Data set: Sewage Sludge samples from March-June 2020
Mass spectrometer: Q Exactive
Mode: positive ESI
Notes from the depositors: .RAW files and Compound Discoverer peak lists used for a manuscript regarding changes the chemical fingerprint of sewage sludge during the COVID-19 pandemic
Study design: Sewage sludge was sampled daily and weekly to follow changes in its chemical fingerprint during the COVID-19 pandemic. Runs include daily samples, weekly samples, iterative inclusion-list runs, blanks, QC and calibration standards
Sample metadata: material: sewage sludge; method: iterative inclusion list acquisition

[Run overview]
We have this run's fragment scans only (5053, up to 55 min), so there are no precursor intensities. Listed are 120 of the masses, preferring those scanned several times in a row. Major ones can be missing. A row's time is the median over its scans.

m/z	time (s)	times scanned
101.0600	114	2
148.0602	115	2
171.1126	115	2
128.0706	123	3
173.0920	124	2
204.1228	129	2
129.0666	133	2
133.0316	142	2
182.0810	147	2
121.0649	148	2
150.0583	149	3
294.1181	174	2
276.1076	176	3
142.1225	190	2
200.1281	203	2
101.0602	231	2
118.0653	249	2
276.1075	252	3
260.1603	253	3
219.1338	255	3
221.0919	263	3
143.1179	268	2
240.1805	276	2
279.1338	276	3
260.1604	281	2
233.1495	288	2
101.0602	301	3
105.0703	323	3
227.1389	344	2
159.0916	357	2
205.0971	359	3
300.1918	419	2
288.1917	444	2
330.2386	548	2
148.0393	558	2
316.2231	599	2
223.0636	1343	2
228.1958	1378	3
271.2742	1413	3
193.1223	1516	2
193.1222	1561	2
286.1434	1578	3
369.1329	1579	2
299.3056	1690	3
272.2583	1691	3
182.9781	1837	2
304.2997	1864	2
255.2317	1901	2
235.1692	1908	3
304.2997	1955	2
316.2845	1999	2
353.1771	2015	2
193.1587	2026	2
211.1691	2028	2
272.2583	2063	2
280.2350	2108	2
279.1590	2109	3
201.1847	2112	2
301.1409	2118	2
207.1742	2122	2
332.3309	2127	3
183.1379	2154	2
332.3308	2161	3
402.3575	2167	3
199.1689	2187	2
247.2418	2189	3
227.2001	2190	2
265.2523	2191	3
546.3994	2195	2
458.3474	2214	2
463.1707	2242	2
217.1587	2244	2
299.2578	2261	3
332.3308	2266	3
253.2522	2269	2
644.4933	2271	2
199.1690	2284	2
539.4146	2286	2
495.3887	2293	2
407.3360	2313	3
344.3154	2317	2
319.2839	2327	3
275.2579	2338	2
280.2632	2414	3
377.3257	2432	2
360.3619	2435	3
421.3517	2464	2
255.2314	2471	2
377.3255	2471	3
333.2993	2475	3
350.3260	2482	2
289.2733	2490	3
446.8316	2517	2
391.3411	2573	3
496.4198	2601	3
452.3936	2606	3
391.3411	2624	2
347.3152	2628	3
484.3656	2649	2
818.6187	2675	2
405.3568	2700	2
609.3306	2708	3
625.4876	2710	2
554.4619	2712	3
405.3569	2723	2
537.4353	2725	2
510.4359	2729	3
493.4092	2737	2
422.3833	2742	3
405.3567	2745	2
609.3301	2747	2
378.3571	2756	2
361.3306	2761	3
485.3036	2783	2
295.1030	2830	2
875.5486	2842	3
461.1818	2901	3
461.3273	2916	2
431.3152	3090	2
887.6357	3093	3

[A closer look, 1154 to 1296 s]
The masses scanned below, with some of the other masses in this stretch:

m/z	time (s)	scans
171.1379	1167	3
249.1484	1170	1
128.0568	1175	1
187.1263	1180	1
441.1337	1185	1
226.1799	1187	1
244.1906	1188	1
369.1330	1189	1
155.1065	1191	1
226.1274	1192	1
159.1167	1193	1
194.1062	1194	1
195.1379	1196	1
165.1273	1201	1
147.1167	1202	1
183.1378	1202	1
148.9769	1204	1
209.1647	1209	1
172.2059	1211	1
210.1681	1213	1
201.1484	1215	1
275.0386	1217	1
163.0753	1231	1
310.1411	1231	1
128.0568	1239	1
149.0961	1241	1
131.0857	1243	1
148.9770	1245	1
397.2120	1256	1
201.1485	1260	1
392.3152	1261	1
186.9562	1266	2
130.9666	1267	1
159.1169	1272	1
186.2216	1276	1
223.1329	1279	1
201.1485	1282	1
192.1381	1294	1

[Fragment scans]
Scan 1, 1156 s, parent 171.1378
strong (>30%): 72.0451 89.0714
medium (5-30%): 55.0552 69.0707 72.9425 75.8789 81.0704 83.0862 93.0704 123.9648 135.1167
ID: Likely formula C10H18O2 ([M+H]+, ion C10H19O2+).

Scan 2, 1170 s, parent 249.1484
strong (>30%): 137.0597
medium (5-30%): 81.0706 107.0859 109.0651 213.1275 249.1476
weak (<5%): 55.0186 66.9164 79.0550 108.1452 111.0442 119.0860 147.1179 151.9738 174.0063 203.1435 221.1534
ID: The ion is C15H21O3+.
Assigned peaks: 249.1476 = C15H21O3+ precursor; 221.1534 = C14H21O2+; 213.1275 = C15H17O+; 203.1435 = C14H19O+; 137.0597 = C8H9O2+; 111.0442 = C6H7O2+; 109.0651 = C7H9O+; 107.0859 = C8H11+; 81.0706 = C6H9+; 79.0550 = C6H7+

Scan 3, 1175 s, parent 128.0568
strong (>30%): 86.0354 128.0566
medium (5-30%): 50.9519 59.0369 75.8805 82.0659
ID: Tentatively Ammeline, Nc1nc(N)nc(O)n1 (C3H5N5O, [M+H]+). A better scan would help confirm this.
Ranked candidates for C3H5N5O [M+H]+: Ammeline, Nc1nc(N)nc(O)n1, p=64%; none of these, p=36%

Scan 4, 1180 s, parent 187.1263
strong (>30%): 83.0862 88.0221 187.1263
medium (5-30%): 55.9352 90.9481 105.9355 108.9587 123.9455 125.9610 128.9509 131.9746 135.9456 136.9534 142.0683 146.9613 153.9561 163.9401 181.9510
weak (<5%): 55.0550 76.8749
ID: Tentative composition C9H19N2S+. The call may need more than this one scan.
Ranked candidates for C9H18N2S [M+H]+: 3-cyclohexyl-1,1-dimethylthiourea, CN(C)C(=S)NC1CCCCC1, p=41%; none of these, p=59%
Assigned peaks: 187.1263 = C9H19N2S+ precursor; 142.0683 = C7H12NS+; 88.0221 = C3H6NS+; 83.0862 = C6H11+; 55.0550 = C4H7+

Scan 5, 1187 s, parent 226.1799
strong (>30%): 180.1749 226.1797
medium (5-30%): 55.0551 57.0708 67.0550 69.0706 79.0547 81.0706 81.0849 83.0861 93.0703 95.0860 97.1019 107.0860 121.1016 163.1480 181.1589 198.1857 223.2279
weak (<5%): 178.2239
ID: The ion is C13H24NO2+.
Assigned peaks: 226.1797 = C13H24NO2+ precursor; 198.1857 = C12H24NO+; 181.1589 = C12H21O+; 180.1749 = C12H22N+; 163.1480 = C12H19+; 121.1016 = C9H13+; 107.0860 = C8H11+; 97.1019 = C7H13+; 95.0860 = C7H11+; 93.0703 = C7H9+; 83.0861 = C6H11+; 81.0706 = C6H9+; 79.0547 = C6H7+; 69.0706 = C5H9+; 67.0550 = C5H7+; 57.0708 = C4H9+; 55.0551 = C4H7+

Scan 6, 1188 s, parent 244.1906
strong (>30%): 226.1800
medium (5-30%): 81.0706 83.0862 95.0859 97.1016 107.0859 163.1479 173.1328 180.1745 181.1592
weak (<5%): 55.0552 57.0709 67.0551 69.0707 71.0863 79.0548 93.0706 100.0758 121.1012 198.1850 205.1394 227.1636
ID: Likely formula C13H25NO3 ([M+H]+, ion C13H26NO3+).
Ranked candidates for C13H25NO3 [M+H]+: 13-amino-13-oxotridecanoic acid, NC(=O)CCCCCCCCCCCC(=O)O (in silico), p=21%; none of these, p=79%
Assigned peaks: 226.1800 = C13H24NO2+; 198.1850 = C12H24NO+; 181.1592 = C12H21O+; 180.1745 = C12H22N+; 173.1328 = C13H17+; 163.1479 = C12H19+; 107.0859 = C8H11+; 97.1016 = C7H13+; 95.0859 = C7H11+; 83.0862 = C6H11+; 81.0706 = C6H9+; 57.0709 = C4H9+

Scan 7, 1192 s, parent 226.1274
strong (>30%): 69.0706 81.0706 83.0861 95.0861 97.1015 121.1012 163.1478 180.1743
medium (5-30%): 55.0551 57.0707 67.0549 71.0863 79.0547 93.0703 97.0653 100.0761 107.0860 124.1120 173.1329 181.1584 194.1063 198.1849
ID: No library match. No formula scored well. Low-mass fragments fit 124.1120 C8H14N+, 121.1012 C9H13+, 107.0860 C8H11+, 100.0761 C5H10NO+, 97.1015 C7H13+, 97.0653 C6H9O+, 95.0861 C7H11+, 93.0703 C7H9+, 83.0861 C6H11+, 81.0706 C6H9+, 79.0547 C6H7+, 71.0863 C5H11+, 69.0706 C5H9+, 67.0549 C5H7+.

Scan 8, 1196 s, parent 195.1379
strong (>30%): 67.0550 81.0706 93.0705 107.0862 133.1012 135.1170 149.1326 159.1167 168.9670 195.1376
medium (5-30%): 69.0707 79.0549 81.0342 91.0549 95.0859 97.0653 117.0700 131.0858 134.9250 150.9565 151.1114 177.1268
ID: The ion is C12H19O2+.
Assigned peaks: 195.1376 = C12H19O2+ precursor; 159.1167 = C12H15+; 151.1114 = C10H15O+; 149.1326 = C11H17+; 135.1170 = C10H15+; 133.1012 = C10H13+; 131.0858 = C10H11+; 117.0700 = C9H9+; 107.0862 = C8H11+; 97.0653 = C6H9O+; 95.0859 = C7H11+; 93.0705 = C7H9+; 91.0549 = C7H7+; 81.0706 = C6H9+; 81.0342 = C5H5O+; 79.0549 = C6H7+; 69.0707 = C5H9+; 67.0550 = C5H7+

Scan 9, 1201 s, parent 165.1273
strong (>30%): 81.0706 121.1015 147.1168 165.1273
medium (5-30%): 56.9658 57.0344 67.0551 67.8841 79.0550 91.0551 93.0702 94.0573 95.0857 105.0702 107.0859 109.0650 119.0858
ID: The ion is C11H17O+.
Assigned peaks: 165.1273 = C11H17O+ precursor; 147.1168 = C11H15+; 121.1015 = C9H13+; 119.0858 = C9H11+; 109.0650 = C7H9O+; 107.0859 = C8H11+; 105.0702 = C8H9+; 95.0857 = C7H11+; 93.0702 = C7H9+; 91.0551 = C7H7+; 81.0706 = C6H9+; 79.0550 = C6H7+; 67.0551 = C5H7+; 57.0344 = C3H5O+

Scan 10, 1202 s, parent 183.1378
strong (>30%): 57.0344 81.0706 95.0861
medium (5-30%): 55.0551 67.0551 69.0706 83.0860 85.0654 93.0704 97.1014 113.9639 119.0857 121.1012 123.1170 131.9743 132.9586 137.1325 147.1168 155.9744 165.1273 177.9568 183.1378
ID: The ion is C11H19O2+.
Assigned peaks: 183.1378 = C11H19O2+ precursor; 165.1273 = C11H17O+; 147.1168 = C11H15+; 137.1325 = C10H17+; 123.1170 = C9H15+; 121.1012 = C9H13+; 119.0857 = C9H11+; 97.1014 = C7H13+; 95.0861 = C7H11+; 93.0704 = C7H9+; 85.0654 = C5H9O+; 83.0860 = C6H11+; 81.0706 = C6H9+; 69.0706 = C5H9+; 67.0551 = C5H7+; 57.0344 = C3H5O+; 55.0551 = C4H7+

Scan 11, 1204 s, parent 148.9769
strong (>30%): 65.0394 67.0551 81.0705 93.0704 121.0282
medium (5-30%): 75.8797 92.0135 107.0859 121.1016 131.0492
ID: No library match. No formula scored well.

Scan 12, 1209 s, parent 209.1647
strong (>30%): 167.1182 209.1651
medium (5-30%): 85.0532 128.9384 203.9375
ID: Likely formula C12H20N2O ([M+H]+, ion C12H21N2O+).
Assigned peaks: 209.1651 = C12H21N2O+ precursor; 167.1182 = C9H15N2O+

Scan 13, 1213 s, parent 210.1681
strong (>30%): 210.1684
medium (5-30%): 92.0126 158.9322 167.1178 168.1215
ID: Tentative composition C12H21N2O+. What was isolated is the M+1 isotope of that ion.

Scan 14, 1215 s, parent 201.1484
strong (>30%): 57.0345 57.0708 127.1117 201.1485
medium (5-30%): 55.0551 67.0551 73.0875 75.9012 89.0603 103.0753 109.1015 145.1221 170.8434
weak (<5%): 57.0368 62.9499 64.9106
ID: The ion is C11H21O3+.
Assigned peaks: 201.1485 = C11H21O3+ precursor; 145.1221 = C8H17O2+; 127.1117 = C8H15O+; 109.1015 = C8H13+; 103.0753 = C5H11O2+; 67.0551 = C5H7+; 57.0708 = C4H9+; 57.0345 = C3H5O+; 55.0551 = C4H7+

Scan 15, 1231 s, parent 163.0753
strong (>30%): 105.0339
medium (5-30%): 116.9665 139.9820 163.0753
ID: Likely formula C10H10O2 ([M+H]+, ion C10H11O2+).
Ranked candidates for C10H10O2 [M+H]+: Allyl benzoate, C=CCOC(=O)c1ccccc1, p=31%; Benzoylacetone, CC(=O)CC(=O)c1ccccc1, p=10%; 1-(7-methoxycyclohepta-1,3,4,6-tetraen-1-yl)ethanone, COC1=CC=C=CC=C1C(C)=O, p=3%; none of these, p=56%
Assigned peaks: 163.0753 = C10H11O2+ precursor; 105.0339 = C7H5O+

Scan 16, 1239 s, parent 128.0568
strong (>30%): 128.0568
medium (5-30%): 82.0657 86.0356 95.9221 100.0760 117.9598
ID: Tentative composition C3H6N5O+. A better scan would help confirm this.

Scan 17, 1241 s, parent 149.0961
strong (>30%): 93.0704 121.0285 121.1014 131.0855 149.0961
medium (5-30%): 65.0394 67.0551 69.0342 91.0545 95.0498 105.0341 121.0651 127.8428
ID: The ion is C10H13O+.
Assigned peaks: 149.0961 = C10H13O+ precursor; 131.0855 = C10H11+; 121.1014 = C9H13+; 121.0651 = C8H9O+; 105.0341 = C7H5O+; 95.0498 = C6H7O+; 93.0704 = C7H9+; 91.0545 = C7H7+; 69.0342 = C4H5O+; 67.0551 = C5H7+; 65.0394 = C5H5+

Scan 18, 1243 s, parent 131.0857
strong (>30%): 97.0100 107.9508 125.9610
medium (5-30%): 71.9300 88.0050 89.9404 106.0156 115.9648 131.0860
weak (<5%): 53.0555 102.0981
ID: Tentative composition C10H11+. This ion alone may not settle the call. Some main peaks are unassigned, so the spectrum may be mixed.

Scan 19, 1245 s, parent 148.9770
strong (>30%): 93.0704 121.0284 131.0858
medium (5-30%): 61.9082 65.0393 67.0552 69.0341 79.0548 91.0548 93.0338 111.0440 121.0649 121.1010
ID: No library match. No formula scored well.

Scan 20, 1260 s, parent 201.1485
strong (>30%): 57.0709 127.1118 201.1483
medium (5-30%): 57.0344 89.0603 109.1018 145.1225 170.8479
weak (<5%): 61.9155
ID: The ion is C11H21O3+.
Assigned peaks: 201.1483 = C11H21O3+ precursor; 145.1225 = C8H17O2+; 127.1118 = C8H15O+; 109.1018 = C8H13+; 57.0709 = C4H9+; 57.0344 = C3H5O+

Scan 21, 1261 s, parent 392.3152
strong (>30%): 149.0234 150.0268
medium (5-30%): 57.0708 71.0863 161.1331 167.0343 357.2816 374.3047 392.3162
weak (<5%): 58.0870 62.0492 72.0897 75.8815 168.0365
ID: The ion is C24H42NO3+. A better scan would help confirm this.
Assigned peaks: 392.3162 = C24H42NO3+ precursor; 161.1331 = C12H17+; 149.0234 = C8H5O3+; 71.0863 = C5H11+; 57.0708 = C4H9+

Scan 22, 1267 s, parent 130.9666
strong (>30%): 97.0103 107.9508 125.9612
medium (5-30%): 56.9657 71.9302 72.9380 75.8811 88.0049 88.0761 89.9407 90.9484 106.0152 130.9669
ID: Likely inorganic or metal-containing ion.

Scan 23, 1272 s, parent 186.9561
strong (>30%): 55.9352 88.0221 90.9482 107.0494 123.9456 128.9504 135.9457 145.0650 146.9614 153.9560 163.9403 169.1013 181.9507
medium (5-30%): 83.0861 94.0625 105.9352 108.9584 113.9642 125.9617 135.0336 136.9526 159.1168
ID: Likely inorganic or metal-containing ion.

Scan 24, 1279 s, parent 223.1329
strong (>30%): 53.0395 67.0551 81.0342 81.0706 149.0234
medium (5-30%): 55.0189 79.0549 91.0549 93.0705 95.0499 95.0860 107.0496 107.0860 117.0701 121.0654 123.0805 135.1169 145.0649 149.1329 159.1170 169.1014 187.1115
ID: The ion is C13H19O3+.
Assigned peaks: 187.1115 = C13H15O+; 169.1014 = C13H13+; 159.1170 = C12H15+; 149.1329 = C11H17+; 145.0649 = C10H9O+; 135.1169 = C10H15+; 123.0805 = C8H11O+; 121.0654 = C8H9O+; 117.0701 = C9H9+; 107.0860 = C8H11+; 107.0496 = C7H7O+; 95.0860 = C7H11+; 95.0499 = C6H7O+; 93.0705 = C7H9+; 91.0549 = C7H7+; 81.0706 = C6H9+; 81.0342 = C5H5O+; 79.0549 = C6H7+; 67.0551 = C5H7+; 55.0189 = C3H3O+; 53.0395 = C4H5+

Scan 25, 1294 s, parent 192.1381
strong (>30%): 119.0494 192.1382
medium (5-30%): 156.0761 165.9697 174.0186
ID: The ion is C12H18NO+.
Assigned peaks: 192.1382 = C12H18NO+ precursor; 119.0494 = C8H7O+

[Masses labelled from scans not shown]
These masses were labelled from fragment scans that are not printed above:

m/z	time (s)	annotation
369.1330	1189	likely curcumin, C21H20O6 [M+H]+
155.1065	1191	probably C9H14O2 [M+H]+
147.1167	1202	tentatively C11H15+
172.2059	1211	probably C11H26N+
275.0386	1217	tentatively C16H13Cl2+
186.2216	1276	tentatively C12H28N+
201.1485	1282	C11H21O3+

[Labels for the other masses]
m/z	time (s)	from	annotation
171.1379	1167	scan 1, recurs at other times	probably C10H18O2 [M+H]+ (perhaps background, or a peak's tail)
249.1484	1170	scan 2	C15H21O3+
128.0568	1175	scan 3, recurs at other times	tentatively Ammeline, C3H5N5O [M+H]+ (perhaps background, or a peak's tail)
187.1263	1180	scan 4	tentatively C9H19N2S+
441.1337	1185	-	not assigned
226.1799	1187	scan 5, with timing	probably [M+H-H2O]+ of the molecule that gives 244.1906 (C13H25NO3)
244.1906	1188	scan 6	probably C13H25NO3 [M+H]+
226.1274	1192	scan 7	not assigned
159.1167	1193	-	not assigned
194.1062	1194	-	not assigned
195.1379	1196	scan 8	C12H19O2+
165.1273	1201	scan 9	C11H17O+
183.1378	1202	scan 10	C11H19O2+
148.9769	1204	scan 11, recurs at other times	not assigned (perhaps background, or a peak's tail)
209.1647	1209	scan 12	probably C12H20N2O [M+H]+
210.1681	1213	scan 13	perhaps an isotope peak of C12H21N2O+
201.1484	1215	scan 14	C11H21O3+
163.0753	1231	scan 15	probably C10H10O2 [M+H]+
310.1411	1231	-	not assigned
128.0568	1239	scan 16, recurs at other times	tentatively C3H6N5O+ (perhaps background, or a peak's tail)
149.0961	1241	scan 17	C10H13O+
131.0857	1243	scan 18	tentatively C10H11+ (the spectrum may be mixed)
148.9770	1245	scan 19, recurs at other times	not assigned (perhaps background, or a peak's tail)
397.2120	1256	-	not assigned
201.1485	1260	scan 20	C11H21O3+
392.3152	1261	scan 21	probably C24H42NO3+
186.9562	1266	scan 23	probably an inorganic or metal-containing ion
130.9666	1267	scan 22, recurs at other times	probably an inorganic or metal-containing ion (perhaps background, or a peak's tail)
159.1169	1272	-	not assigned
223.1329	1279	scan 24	C13H19O3+
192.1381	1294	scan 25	C12H18NO+

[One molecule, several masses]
- At 1188 s, 2 masses probably come from one molecule, C13H25NO3: 244.1906 [M+H]+ and 226.1799 [M+H-H2O]+.